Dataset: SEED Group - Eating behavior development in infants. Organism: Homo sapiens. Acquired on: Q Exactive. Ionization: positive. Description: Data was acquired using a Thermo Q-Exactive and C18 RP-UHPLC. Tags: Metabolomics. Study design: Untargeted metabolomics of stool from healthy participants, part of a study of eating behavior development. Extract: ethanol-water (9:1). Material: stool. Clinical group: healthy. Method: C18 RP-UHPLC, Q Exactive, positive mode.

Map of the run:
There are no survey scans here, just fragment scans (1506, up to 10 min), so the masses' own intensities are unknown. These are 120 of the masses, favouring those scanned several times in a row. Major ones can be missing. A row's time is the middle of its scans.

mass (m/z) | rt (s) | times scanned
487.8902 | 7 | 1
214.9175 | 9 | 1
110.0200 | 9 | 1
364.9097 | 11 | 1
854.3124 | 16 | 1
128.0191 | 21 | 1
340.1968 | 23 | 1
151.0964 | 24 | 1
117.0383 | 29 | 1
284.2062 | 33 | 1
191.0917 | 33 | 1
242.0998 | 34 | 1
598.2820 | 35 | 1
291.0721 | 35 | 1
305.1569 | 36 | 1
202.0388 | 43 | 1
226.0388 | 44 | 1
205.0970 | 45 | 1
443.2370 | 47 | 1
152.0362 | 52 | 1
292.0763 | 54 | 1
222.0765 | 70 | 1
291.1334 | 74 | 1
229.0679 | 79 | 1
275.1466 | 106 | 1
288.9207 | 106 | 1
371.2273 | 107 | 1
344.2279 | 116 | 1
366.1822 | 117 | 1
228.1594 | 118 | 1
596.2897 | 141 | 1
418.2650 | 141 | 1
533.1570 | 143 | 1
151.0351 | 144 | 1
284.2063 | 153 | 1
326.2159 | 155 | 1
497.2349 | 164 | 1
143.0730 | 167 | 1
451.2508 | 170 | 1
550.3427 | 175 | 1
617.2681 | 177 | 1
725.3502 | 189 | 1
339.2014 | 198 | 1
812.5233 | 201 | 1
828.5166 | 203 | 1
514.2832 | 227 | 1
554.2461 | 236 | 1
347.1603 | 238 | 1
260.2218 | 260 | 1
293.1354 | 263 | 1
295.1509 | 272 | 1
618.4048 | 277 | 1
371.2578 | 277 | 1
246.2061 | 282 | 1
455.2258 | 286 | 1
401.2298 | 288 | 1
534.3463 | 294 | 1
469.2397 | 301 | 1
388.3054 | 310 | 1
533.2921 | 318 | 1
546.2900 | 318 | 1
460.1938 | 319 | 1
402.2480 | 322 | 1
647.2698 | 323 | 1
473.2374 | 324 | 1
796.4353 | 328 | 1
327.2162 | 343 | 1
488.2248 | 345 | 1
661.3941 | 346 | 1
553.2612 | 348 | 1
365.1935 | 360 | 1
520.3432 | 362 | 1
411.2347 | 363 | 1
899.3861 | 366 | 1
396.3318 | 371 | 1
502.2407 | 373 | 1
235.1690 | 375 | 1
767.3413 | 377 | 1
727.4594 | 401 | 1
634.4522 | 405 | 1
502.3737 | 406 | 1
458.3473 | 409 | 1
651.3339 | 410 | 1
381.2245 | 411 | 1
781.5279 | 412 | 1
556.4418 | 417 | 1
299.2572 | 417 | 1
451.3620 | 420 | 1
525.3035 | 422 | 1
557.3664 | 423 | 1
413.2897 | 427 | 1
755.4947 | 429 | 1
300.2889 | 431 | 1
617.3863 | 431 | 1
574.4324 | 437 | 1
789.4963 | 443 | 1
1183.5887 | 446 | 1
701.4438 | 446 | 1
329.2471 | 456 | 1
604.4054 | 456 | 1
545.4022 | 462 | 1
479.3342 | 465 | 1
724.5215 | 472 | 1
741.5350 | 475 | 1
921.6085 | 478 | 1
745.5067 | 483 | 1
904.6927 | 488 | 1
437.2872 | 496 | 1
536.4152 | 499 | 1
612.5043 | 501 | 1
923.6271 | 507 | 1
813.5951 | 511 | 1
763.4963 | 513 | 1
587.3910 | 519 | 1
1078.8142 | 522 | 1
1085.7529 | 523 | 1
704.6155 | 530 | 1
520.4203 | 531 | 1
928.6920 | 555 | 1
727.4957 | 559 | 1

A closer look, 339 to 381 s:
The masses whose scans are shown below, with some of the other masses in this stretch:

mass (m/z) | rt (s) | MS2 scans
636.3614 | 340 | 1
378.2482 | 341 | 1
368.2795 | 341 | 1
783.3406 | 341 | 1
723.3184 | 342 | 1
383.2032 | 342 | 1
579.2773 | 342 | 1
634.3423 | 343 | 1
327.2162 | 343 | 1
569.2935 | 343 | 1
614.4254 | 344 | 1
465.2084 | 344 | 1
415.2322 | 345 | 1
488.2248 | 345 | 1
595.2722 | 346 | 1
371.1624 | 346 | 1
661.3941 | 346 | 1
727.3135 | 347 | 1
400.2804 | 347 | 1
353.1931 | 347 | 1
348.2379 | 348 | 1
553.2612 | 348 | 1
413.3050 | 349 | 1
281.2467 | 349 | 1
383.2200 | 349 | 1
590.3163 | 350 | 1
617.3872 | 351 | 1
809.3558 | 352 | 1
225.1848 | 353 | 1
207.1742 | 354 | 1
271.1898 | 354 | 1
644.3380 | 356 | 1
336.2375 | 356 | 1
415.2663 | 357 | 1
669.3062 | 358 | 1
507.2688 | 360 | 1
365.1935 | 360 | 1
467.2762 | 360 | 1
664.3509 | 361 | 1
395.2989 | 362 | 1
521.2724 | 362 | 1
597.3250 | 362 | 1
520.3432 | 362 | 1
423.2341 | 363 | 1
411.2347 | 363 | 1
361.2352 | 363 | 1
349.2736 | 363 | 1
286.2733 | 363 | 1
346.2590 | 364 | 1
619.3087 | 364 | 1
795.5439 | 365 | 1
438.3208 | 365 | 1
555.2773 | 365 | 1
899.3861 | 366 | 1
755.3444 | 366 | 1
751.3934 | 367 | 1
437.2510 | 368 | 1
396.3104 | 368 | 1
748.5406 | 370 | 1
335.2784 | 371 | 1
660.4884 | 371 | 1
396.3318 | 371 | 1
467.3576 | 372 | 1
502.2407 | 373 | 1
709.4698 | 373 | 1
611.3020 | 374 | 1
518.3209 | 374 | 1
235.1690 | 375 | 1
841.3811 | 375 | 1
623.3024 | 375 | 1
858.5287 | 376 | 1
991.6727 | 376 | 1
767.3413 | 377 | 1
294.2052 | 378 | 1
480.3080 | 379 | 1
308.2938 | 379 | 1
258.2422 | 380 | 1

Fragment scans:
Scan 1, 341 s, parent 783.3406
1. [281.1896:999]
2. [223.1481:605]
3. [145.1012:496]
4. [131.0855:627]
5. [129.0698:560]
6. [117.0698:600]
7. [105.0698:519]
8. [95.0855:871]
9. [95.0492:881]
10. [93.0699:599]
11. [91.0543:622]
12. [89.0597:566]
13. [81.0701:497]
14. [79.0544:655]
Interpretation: Low-mass fragments fit 145.1012 C11H13+, 131.0855 C10H11+, 129.0698 C10H9+, 117.0698 C9H9+, 105.0698 C8H9+, 95.0855 C7H11+, 95.0492 C6H7O+, 93.0699 C7H9+, 91.0543 C7H7+, 89.0597 C4H9O2+, 81.0701 C6H9+, 79.0544 C6H7+. Possible markers: 91.0543 (benzyl or tropylium), 89.0597 (polyethylene glycol unit).

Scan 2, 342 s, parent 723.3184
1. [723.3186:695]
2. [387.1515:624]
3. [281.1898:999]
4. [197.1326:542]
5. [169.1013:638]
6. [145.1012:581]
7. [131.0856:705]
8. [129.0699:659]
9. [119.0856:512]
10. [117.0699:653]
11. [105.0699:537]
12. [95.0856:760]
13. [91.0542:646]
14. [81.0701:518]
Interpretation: C34H52NaO15+; most likely C34H52O15 as [M+Na]+. No structure assigned. Another ion of the same compound would help confirm this. Estimated probability 0.79.
Fragment ions:
  81.0701: C6H9+
  91.0542: C7H7+
  95.0856: C7H11+
  105.0699: C8H9+
  117.0699: C9H9+
  119.0856: C9H11+
  129.0699: C10H9+
  131.0856: C10H11+
  145.1012: C11H13+
  169.1013: C13H13+
  197.1326: C15H17+
  281.1898: C20H25O+
  723.3186: precursor

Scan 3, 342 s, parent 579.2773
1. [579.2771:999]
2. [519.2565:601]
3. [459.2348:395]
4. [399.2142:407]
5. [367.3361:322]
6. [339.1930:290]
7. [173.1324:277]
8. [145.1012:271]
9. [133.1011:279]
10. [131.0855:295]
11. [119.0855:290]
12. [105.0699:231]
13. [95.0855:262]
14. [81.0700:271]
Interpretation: Ion formula probably C28H44NaO11+. Estimated probability 0.59.
Fragment ions:
  81.0700: C6H9+
  95.0855: C7H11+
  105.0699: C8H9+
  119.0855: C9H11+
  131.0855: C10H11+
  145.1012: C11H13+
  173.1324: C13H17+
  339.1930: C20H28NaO3+
  399.2142: C22H32NaO5+
  459.2348: C24H36NaO7+
  519.2565: C26H40NaO9+ (C2H4O2 lost)
  579.2771: precursor

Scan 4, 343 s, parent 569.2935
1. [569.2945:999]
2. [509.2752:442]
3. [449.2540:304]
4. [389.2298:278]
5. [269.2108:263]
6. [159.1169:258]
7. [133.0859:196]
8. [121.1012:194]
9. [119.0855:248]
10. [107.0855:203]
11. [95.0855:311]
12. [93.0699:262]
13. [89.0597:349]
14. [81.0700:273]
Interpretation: Precursor loses C6H12O6 to 389.2298. Low-mass fragments fit 159.1169 C12H15+, 119.0855 C9H11+, 107.0855 C8H11+, 95.0855 C7H11+, 93.0699 C7H9+, 89.0597 C4H9O2+, 81.0700 C6H9+. Possible markers: 89.0597 (polyethylene glycol unit).

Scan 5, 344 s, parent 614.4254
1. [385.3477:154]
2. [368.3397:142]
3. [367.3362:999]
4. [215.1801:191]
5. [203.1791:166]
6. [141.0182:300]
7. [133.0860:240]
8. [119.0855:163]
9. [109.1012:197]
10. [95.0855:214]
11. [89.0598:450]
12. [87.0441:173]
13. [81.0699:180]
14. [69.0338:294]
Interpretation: C33H60NO9+; most likely C33H56O9 as [M+NH4]+. No structure assigned. Estimated probability 0.93.
Fragment ions:
  69.0338: C4H5O+
  81.0699: C6H9+
  87.0441: C4H7O2+
  95.0855: C7H11+
  109.1012: C8H13+
  119.0855: C9H11+
  141.0182: C6H5O4+
  203.1791: C15H23+
  215.1801: C16H23+
  385.3477: C27H45O+

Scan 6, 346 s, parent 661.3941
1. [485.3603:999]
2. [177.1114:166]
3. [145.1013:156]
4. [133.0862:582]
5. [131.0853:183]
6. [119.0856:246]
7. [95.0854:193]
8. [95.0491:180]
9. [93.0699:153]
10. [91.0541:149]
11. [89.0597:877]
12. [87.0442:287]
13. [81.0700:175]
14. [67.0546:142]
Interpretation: C35H58NaO10+; most likely C35H58O10 as [M+Na]+. No structure assigned. Estimated probability 0.87.
Fragment ions:
  67.0546: C5H7+
  81.0700: C6H9+
  87.0442: C4H7O2+
  91.0541: C7H7+
  93.0699: C7H9+
  95.0491: C6H7O+
  95.0854: C7H11+
  119.0856: C9H11+
  131.0853: C10H11+
  145.1013: C11H13+
  485.3603: C29H50NaO4+

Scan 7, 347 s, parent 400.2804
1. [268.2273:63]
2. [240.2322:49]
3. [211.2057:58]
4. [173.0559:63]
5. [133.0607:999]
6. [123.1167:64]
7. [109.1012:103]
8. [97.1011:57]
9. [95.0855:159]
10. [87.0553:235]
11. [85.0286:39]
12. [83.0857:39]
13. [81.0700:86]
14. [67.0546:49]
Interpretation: [M+H]+ of C20H37N3O5; a weak lead is CCCCCCCCCCCCCC(=O)NCC(=O)NC(CC(N)=O)C(=O)O or something close to it. Estimated probability 0.67.
Fragment ions:
  67.0546: C5H7+
  81.0700: C6H9+
  87.0553: C3H7N2O+
  95.0855: C7H11+
  97.1011: C7H13+
  109.1012: C8H13+
  123.1167: C9H15+
  133.0607: C4H9N2O3+
  173.0559: C6H9N2O4+
  211.2057: C14H27O+
  240.2322: C15H30NO+
  268.2273: C16H30NO2+

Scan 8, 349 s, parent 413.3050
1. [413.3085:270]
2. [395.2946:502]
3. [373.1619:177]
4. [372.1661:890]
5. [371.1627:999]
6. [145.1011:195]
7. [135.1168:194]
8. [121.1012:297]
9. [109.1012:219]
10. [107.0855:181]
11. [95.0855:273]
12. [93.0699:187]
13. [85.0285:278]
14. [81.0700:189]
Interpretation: Ion formula probably C27H41O3+. Estimated probability 0.89.
Chance of each structure:
  Calcipotriol, C=C1C(=CC=C2CCCC3(C)C2CCC3C(C)C=CC(O)C2CC2)CC(O)CC1O as [M+H]+: 0.11
  CC(=CCCC(C)C1CCC2C3C(O)CC4CC(O)CCC4(C)C3CC(O)C12C)C(=O)O as [M+H-2H2O]+: 0.05
  not listed: 0.84
Fragment ions:
  81.0700: C6H9+
  85.0285: C4H5O2+
  93.0699: C7H9+
  95.0855: C7H11+
  107.0855: C8H11+
  109.1012: C8H13+
  135.1168: C10H15+
  145.1011: C11H13+
  395.2946: C27H39O2+ (H2O lost)
  413.3085: precursor

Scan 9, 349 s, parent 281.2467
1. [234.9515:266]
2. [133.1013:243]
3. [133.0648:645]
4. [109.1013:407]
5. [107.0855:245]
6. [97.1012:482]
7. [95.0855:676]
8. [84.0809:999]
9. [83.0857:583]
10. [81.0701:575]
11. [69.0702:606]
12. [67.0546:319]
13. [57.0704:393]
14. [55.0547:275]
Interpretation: Low-mass fragments fit 109.1013 C8H13+, 107.0855 C8H11+, 97.1012 C7H13+, 95.0855 C7H11+, 83.0857 C6H11+, 81.0701 C6H9+, 69.0702 C5H9+, 67.0546 C5H7+, 57.0704 C4H9+, 55.0547 C4H7+.

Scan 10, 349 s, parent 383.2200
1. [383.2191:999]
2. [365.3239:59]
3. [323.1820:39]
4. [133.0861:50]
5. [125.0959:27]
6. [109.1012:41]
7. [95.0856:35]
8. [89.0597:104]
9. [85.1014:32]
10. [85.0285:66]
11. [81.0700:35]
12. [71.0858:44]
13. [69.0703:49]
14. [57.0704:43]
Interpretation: Low-mass fragments fit 125.0959 C8H13O+, 109.1012 C8H13+, 95.0856 C7H11+, 89.0597 C4H9O2+, 85.1014 C6H13+, 85.0285 C4H5O2+, 81.0700 C6H9+, 71.0858 C5H11+, 69.0703 C5H9+, 57.0704 C4H9+. Possible markers: 89.0597 (polyethylene glycol unit).

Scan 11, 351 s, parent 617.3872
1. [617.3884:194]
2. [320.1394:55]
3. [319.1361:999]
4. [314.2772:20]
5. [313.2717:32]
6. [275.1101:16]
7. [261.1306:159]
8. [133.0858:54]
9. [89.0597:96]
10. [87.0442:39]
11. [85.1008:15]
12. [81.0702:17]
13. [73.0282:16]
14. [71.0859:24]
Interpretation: Low-mass fragments fit 89.0597 C4H9O2+. Formula candidates: C36H57O6S+ 0.27.

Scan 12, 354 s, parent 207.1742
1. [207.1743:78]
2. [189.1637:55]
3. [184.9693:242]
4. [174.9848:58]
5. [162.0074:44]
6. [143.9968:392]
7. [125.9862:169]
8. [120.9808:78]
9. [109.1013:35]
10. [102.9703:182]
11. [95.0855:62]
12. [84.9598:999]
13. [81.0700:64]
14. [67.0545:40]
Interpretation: Composition C14H23O+; not identified further. Some main peaks are unassigned, so the spectrum may be mixed.

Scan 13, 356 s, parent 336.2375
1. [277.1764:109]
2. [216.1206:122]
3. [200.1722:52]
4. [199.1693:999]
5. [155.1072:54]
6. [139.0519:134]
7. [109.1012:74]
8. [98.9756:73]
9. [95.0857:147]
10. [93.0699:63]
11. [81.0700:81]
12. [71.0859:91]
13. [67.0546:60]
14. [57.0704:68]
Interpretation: Ion formula probably C16H34NO6+. The call may need more than this one scan. Estimated probability 0.59.
Fragment ions:
  57.0704: C4H9+
  67.0546: C5H7+
  71.0859: C5H11+
  81.0700: C6H9+
  93.0699: C7H9+
  95.0857: C7H11+
  109.1012: C8H13+
  155.1072: C9H15O2+
  199.1693: C12H23O2+

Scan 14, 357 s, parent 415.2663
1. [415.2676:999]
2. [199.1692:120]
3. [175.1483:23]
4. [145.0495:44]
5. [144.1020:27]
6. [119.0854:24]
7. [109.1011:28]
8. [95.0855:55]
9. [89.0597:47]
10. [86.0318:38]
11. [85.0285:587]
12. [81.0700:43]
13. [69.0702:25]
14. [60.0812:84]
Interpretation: [M+Na]+ of C20H40O7; best candidate, uncertain: CCCCCCCCCC(=O)OCCOCCOCCOCCOCCO. Another ion of the same compound would help confirm this. Estimated probability 0.60.
Fragment ions:
  69.0702: C5H9+
  81.0700: C6H9+
  85.0285: C4H5O2+
  89.0597: C4H9O2+
  95.0855: C7H11+
  109.1011: C8H13+
  119.0854: C9H11+
  145.0495: C6H9O4+
  199.1692: C12H23O2+
  415.2676: precursor

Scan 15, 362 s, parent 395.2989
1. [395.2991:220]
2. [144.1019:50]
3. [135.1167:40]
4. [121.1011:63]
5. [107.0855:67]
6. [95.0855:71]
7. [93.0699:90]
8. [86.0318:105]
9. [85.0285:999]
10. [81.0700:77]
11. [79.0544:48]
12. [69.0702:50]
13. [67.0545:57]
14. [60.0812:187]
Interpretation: Low-mass fragments fit 144.1019 C7H14NO2+, 107.0855 C8H11+, 95.0855 C7H11+, 93.0699 C7H9+, 85.0285 C4H5O2+, 81.0700 C6H9+, 67.0545 C5H7+, 60.0812 C3H10N+. Possible markers: 85.0285 (the acylcarnitine marker).

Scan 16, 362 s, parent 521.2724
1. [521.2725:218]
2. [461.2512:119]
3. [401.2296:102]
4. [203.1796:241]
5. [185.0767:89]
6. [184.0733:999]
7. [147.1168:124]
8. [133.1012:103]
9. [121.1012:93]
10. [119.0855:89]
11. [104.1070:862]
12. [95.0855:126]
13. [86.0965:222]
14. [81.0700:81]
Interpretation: Precursor loses C2H4O2 to 461.2512. Low-mass fragments fit 147.1168 C11H15+, 119.0855 C9H11+, 104.1070 C5H14NO+, 95.0855 C7H11+, 86.0965 C5H12N+, 81.0700 C6H9+. Possible markers: 104.1070 (choline).

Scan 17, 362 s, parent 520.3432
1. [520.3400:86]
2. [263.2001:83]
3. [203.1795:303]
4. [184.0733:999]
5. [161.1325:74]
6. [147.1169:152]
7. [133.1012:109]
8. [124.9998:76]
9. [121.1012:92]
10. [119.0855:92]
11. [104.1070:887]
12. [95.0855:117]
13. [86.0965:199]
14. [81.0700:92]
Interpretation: Formula candidates: C33H46NO4+ 0.68. Assuming C33H46NO4+: assigned ions: 263.2001 C17H27O2+, 203.1795 C15H23+, 161.1325 C12H17+, 147.1169 C11H15+, 119.0855 C9H11+, 104.1070 C5H14NO+, 95.0855 C7H11+, 86.0965 C5H12N+, 81.0700 C6H9+.

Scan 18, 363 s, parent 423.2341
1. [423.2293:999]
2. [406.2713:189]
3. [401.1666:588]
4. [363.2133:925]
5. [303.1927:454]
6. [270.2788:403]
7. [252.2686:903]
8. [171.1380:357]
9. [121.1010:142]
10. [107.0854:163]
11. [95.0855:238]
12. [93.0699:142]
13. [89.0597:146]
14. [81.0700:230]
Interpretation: Precursor loses C2H4O2 to 363.2133. Low-mass fragments fit 171.1380 C10H19O2+, 107.0854 C8H11+, 95.0855 C7H11+, 93.0699 C7H9+, 89.0597 C4H9O2+, 81.0700 C6H9+. Possible markers: 89.0597 (polyethylene glycol unit).

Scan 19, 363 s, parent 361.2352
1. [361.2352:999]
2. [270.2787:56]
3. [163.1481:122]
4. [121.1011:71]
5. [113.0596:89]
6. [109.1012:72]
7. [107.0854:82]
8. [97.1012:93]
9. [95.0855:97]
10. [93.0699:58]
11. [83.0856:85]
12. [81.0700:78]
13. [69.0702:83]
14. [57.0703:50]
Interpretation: C20H34NaO4+; most likely C20H34O4 as [M+Na]+. No structure assigned. Another ion of the same compound would help confirm this. Estimated probability 0.83.
Fragment ions:
  57.0703: C4H9+
  69.0702: C5H9+
  81.0700: C6H9+
  83.0856: C6H11+
  93.0699: C7H9+
  95.0855: C7H11+
  97.1012: C7H13+
  107.0854: C8H11+
  109.1012: C8H13+
  113.0596: C6H9O2+
  163.1481: C12H19+
  361.2352: precursor

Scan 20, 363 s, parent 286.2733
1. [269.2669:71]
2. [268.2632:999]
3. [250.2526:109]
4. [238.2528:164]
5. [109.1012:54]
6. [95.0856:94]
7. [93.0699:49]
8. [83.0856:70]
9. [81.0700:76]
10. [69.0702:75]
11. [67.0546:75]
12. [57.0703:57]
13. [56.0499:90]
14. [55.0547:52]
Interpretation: C17H36NO2+; most likely C17H35NO2 as [M+H]+. No structure assigned. Estimated probability 0.97. Likely class: Organooxygen compounds.
Fragment ions:
  55.0547: C4H7+
  56.0499: C3H6N+
  57.0703: C4H9+
  67.0546: C5H7+
  69.0702: C5H9+
  81.0700: C6H9+
  83.0856: C6H11+
  93.0699: C7H9+
  95.0856: C7H11+
  109.1012: C8H13+
  238.2528: C16H32N+ (CH4O2 lost)
  250.2526: C17H32N+ (2 H2O lost)
  268.2632: C17H34NO+ (H2O lost)

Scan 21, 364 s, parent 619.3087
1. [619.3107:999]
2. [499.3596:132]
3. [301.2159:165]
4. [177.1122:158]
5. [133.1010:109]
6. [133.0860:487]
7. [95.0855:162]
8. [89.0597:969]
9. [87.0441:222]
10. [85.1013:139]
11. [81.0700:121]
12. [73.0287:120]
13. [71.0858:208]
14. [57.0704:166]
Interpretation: Low-mass fragments fit 95.0855 C7H11+, 89.0597 C4H9O2+, 87.0441 C4H7O2+, 85.1013 C6H13+, 81.0700 C6H9+, 73.0287 C3H5O2+, 71.0858 C5H11+, 57.0704 C4H9+. Possible markers: 89.0597 (polyethylene glycol unit). Formula candidates: C33H47O11+ 0.15; C31H48NaO11+ 0.11.

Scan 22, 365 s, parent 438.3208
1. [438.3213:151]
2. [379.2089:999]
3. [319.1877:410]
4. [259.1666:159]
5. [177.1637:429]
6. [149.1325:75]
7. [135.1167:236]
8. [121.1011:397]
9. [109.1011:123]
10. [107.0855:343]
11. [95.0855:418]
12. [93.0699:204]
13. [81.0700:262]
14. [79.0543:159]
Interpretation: Ion formula probably C25H44NO5+. Estimated probability 0.80.
Fragment ions:
  79.0543: C6H7+
  81.0700: C6H9+
  93.0699: C7H9+
  95.0855: C7H11+
  107.0855: C8H11+
  109.1011: C8H13+
  135.1167: C10H15+
  149.1325: C11H17+
  177.1637: C13H21+
  438.3213: precursor

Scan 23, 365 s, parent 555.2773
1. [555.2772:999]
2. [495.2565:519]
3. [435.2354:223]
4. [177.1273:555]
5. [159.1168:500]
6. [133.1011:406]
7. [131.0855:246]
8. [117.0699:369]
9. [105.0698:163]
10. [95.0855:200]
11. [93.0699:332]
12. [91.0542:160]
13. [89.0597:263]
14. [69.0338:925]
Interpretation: Ion formula probably C26H44NaO11+. Another ion of the same compound would help confirm this. Estimated probability 0.87.
Fragment ions:
  69.0338: C4H5O+
  89.0597: C4H9O2+
  91.0542: C7H7+
  93.0699: C7H9+
  95.0855: C7H11+
  105.0698: C8H9+
  117.0699: C9H9+
  131.0855: C10H11+
  159.1168: C12H15+
  177.1273: C12H17O+
  435.2354: C22H36NaO7+
  495.2565: C24H40NaO9+ (C2H4O2 lost)
  555.2772: precursor

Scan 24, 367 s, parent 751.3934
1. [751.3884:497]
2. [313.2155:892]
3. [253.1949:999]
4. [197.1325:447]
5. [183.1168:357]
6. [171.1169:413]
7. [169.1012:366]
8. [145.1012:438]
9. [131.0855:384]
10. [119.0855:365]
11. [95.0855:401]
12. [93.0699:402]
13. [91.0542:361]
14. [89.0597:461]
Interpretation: Low-mass fragments fit 171.1169 C13H15+, 169.1012 C13H13+, 145.1012 C11H13+, 131.0855 C10H11+, 119.0855 C9H11+, 95.0855 C7H11+, 93.0699 C7H9+, 91.0542 C7H7+, 89.0597 C4H9O2+. Possible markers: 91.0542 (benzyl or tropylium), 89.0597 (polyethylene glycol unit).

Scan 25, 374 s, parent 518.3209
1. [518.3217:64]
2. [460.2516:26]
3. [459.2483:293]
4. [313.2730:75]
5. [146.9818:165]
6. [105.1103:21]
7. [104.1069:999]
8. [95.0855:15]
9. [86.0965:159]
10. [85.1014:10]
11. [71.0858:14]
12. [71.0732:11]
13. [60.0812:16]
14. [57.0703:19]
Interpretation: Lipid LPC 16:0 (C24H50NO7P, [M+Na]+), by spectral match. Compound class: lysophosphatidylcholine.
Fragment ions:
  57.0703: C4H9+
  60.0812: C3H10N+
  71.0858: C5H11+
  86.0965: C5H12N+
  95.0855: C7H11+
  104.1069: C5H14NO+
  146.9818: C2H5NaO4P+
  313.2730: C19H37O3+
  459.2483: C21H41NaO7P+ (C3H9N lost)
  518.3217: precursor

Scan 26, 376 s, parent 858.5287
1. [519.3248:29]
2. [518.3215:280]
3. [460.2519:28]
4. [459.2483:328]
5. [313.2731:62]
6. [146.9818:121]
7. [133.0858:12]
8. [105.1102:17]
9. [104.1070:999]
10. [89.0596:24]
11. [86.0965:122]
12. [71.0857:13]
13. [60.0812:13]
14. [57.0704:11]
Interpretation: Low-mass fragments fit 104.1070 C5H14NO+, 86.0965 C5H12N+. Possible markers: 104.1070 (choline).

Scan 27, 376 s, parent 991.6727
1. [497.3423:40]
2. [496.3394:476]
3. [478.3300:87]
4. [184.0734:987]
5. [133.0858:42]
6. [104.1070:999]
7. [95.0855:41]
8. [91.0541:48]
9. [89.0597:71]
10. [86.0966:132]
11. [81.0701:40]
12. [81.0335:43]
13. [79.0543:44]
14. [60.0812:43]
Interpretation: Elutes with scan 25, and the two masses fit one molecule, C24H50NO7P, as [M+Na]+ there and [2M+H]+ here. Likely the lipid LPC 16:0 (C24H50NO7P, [2M+H]+). Another ion of the same compound would help confirm this. Estimated probability 0.75.
Fragment ions:
  60.0812: C3H10N+
  79.0543: C6H7+
  81.0335: C5H5O+
  81.0701: C6H9+
  86.0966: C5H12N+
  91.0541: C7H7+
  95.0855: C7H11+
  104.1070: C5H14NO+
  184.0734: C5H15NO4P+
  496.3394: C24H51NO7P+

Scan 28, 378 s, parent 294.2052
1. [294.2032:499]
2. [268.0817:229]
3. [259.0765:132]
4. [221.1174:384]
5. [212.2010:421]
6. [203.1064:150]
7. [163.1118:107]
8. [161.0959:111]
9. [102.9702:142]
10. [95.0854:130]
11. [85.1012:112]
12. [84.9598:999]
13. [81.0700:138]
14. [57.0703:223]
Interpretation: Low-mass fragments fit 163.1118 C11H15O+, 95.0854 C7H11+, 85.1012 C6H13+, 81.0700 C6H9+, 57.0703 C4H9+.

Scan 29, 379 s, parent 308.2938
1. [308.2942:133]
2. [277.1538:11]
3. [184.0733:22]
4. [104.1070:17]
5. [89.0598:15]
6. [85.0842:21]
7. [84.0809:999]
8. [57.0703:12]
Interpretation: Ion formula probably C20H38NO+. Estimated probability 0.60.
Fragment ions:
  84.0809: C5H10N+
  308.2942: precursor

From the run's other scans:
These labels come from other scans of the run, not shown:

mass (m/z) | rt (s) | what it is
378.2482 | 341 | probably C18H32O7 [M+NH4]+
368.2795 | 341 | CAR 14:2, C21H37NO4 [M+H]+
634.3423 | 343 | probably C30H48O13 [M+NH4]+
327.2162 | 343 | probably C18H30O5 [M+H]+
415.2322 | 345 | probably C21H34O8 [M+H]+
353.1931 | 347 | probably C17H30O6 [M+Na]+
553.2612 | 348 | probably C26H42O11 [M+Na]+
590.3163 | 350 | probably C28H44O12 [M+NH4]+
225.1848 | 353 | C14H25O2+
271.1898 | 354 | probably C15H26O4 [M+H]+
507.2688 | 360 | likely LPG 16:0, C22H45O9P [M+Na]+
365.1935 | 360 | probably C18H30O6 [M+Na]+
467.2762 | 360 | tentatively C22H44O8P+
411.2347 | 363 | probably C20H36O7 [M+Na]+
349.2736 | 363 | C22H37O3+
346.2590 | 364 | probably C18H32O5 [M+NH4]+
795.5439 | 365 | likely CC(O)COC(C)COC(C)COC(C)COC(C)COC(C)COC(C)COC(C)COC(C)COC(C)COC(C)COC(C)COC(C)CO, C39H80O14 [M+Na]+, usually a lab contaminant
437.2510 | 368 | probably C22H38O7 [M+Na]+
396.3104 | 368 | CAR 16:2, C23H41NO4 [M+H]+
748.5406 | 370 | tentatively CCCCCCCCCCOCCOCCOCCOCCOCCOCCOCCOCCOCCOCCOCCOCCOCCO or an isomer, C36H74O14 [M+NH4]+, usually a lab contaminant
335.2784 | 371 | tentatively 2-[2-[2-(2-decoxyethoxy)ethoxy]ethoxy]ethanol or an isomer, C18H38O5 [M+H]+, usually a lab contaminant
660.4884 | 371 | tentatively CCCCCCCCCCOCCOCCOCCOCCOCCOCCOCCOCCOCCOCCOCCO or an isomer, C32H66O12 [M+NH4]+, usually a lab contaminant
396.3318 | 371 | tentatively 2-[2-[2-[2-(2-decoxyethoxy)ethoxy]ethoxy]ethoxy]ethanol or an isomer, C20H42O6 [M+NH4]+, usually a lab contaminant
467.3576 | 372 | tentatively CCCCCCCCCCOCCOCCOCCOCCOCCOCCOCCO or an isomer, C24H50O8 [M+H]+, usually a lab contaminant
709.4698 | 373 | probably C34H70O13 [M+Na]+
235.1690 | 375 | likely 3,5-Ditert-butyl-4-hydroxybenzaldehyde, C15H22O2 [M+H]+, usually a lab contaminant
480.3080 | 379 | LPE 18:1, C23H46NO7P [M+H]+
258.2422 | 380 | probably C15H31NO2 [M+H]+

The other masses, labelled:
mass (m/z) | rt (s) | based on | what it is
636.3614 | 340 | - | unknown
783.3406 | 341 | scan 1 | unknown
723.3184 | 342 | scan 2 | probably C34H52O15 [M+Na]+
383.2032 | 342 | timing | probably [M+Na]+ of the molecule that gives 378.2482 (C18H32O7)
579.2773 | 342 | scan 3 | tentatively C28H44NaO11+
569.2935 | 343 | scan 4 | unknown
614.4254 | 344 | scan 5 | probably C33H56O9 [M+NH4]+
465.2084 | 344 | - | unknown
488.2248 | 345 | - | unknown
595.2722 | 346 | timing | probably [M+Na]+ of the molecule that gives 590.3163 (C28H44O12)
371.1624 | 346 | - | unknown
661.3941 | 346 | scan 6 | probably C35H58O10 [M+Na]+
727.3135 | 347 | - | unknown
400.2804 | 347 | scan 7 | tentatively CCCCCCCCCCCCCC(=O)NCC(=O)NC(CC(N)=O)C(=O)O or an isomer, C20H37N3O5 [M+H]+
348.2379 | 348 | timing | probably [M+NH4]+ of the molecule that gives 353.1931 (C17H30O6)
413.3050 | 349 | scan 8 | tentatively C27H41O3+
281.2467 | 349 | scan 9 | unknown
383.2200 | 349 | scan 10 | unknown
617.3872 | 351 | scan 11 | unknown
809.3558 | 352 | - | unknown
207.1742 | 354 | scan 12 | probably C14H23O+ (the spectrum may be mixed)
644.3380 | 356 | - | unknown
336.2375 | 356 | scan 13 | tentatively C16H34NO6+
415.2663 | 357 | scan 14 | tentatively CCCCCCCCCC(=O)OCCOCCOCCOCCOCCO, C20H40O7 [M+Na]+, usually a lab contaminant
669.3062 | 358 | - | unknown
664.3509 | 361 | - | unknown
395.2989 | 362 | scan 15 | unknown
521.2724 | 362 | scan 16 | unknown
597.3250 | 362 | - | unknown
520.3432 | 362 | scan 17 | unknown
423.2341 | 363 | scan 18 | unknown
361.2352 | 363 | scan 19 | probably C20H34O4 [M+Na]+
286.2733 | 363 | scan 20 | probably C17H35NO2 [M+H]+
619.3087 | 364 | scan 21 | unknown
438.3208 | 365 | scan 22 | tentatively C25H44NO5+
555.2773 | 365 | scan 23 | tentatively C26H44NaO11+
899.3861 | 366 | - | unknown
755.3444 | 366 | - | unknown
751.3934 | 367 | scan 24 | unknown
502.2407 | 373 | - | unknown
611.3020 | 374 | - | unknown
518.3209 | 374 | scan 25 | putatively LPC 16:0, C24H50NO7P [M+Na]+
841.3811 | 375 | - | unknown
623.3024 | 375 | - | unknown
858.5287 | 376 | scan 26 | unknown
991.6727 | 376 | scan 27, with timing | probably [2M+H]+ of the molecule that gives 518.3209 (putatively LPC 16:0)
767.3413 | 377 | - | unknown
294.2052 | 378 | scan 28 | unknown
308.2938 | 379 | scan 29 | tentatively C20H38NO+

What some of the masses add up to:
- At 341 s, 2 masses probably come from one molecule, C18H32O7: 378.2482 [M+NH4]+ and 383.2032 [M+Na]+.
- At 347 s, 2 masses probably come from one molecule, C17H30O6: 353.1931 [M+Na]+ and 348.2379 [M+NH4]+.
- At 350 s, 2 masses probably come from one molecule, C28H44O12: 590.3163 [M+NH4]+ and 595.2722 [M+Na]+.
- At 374 s, 2 masses probably come from one molecule, putatively LPC 16:0 (C24H50NO7P): 518.3209 [M+Na]+ and 991.6727 [2M+H]+.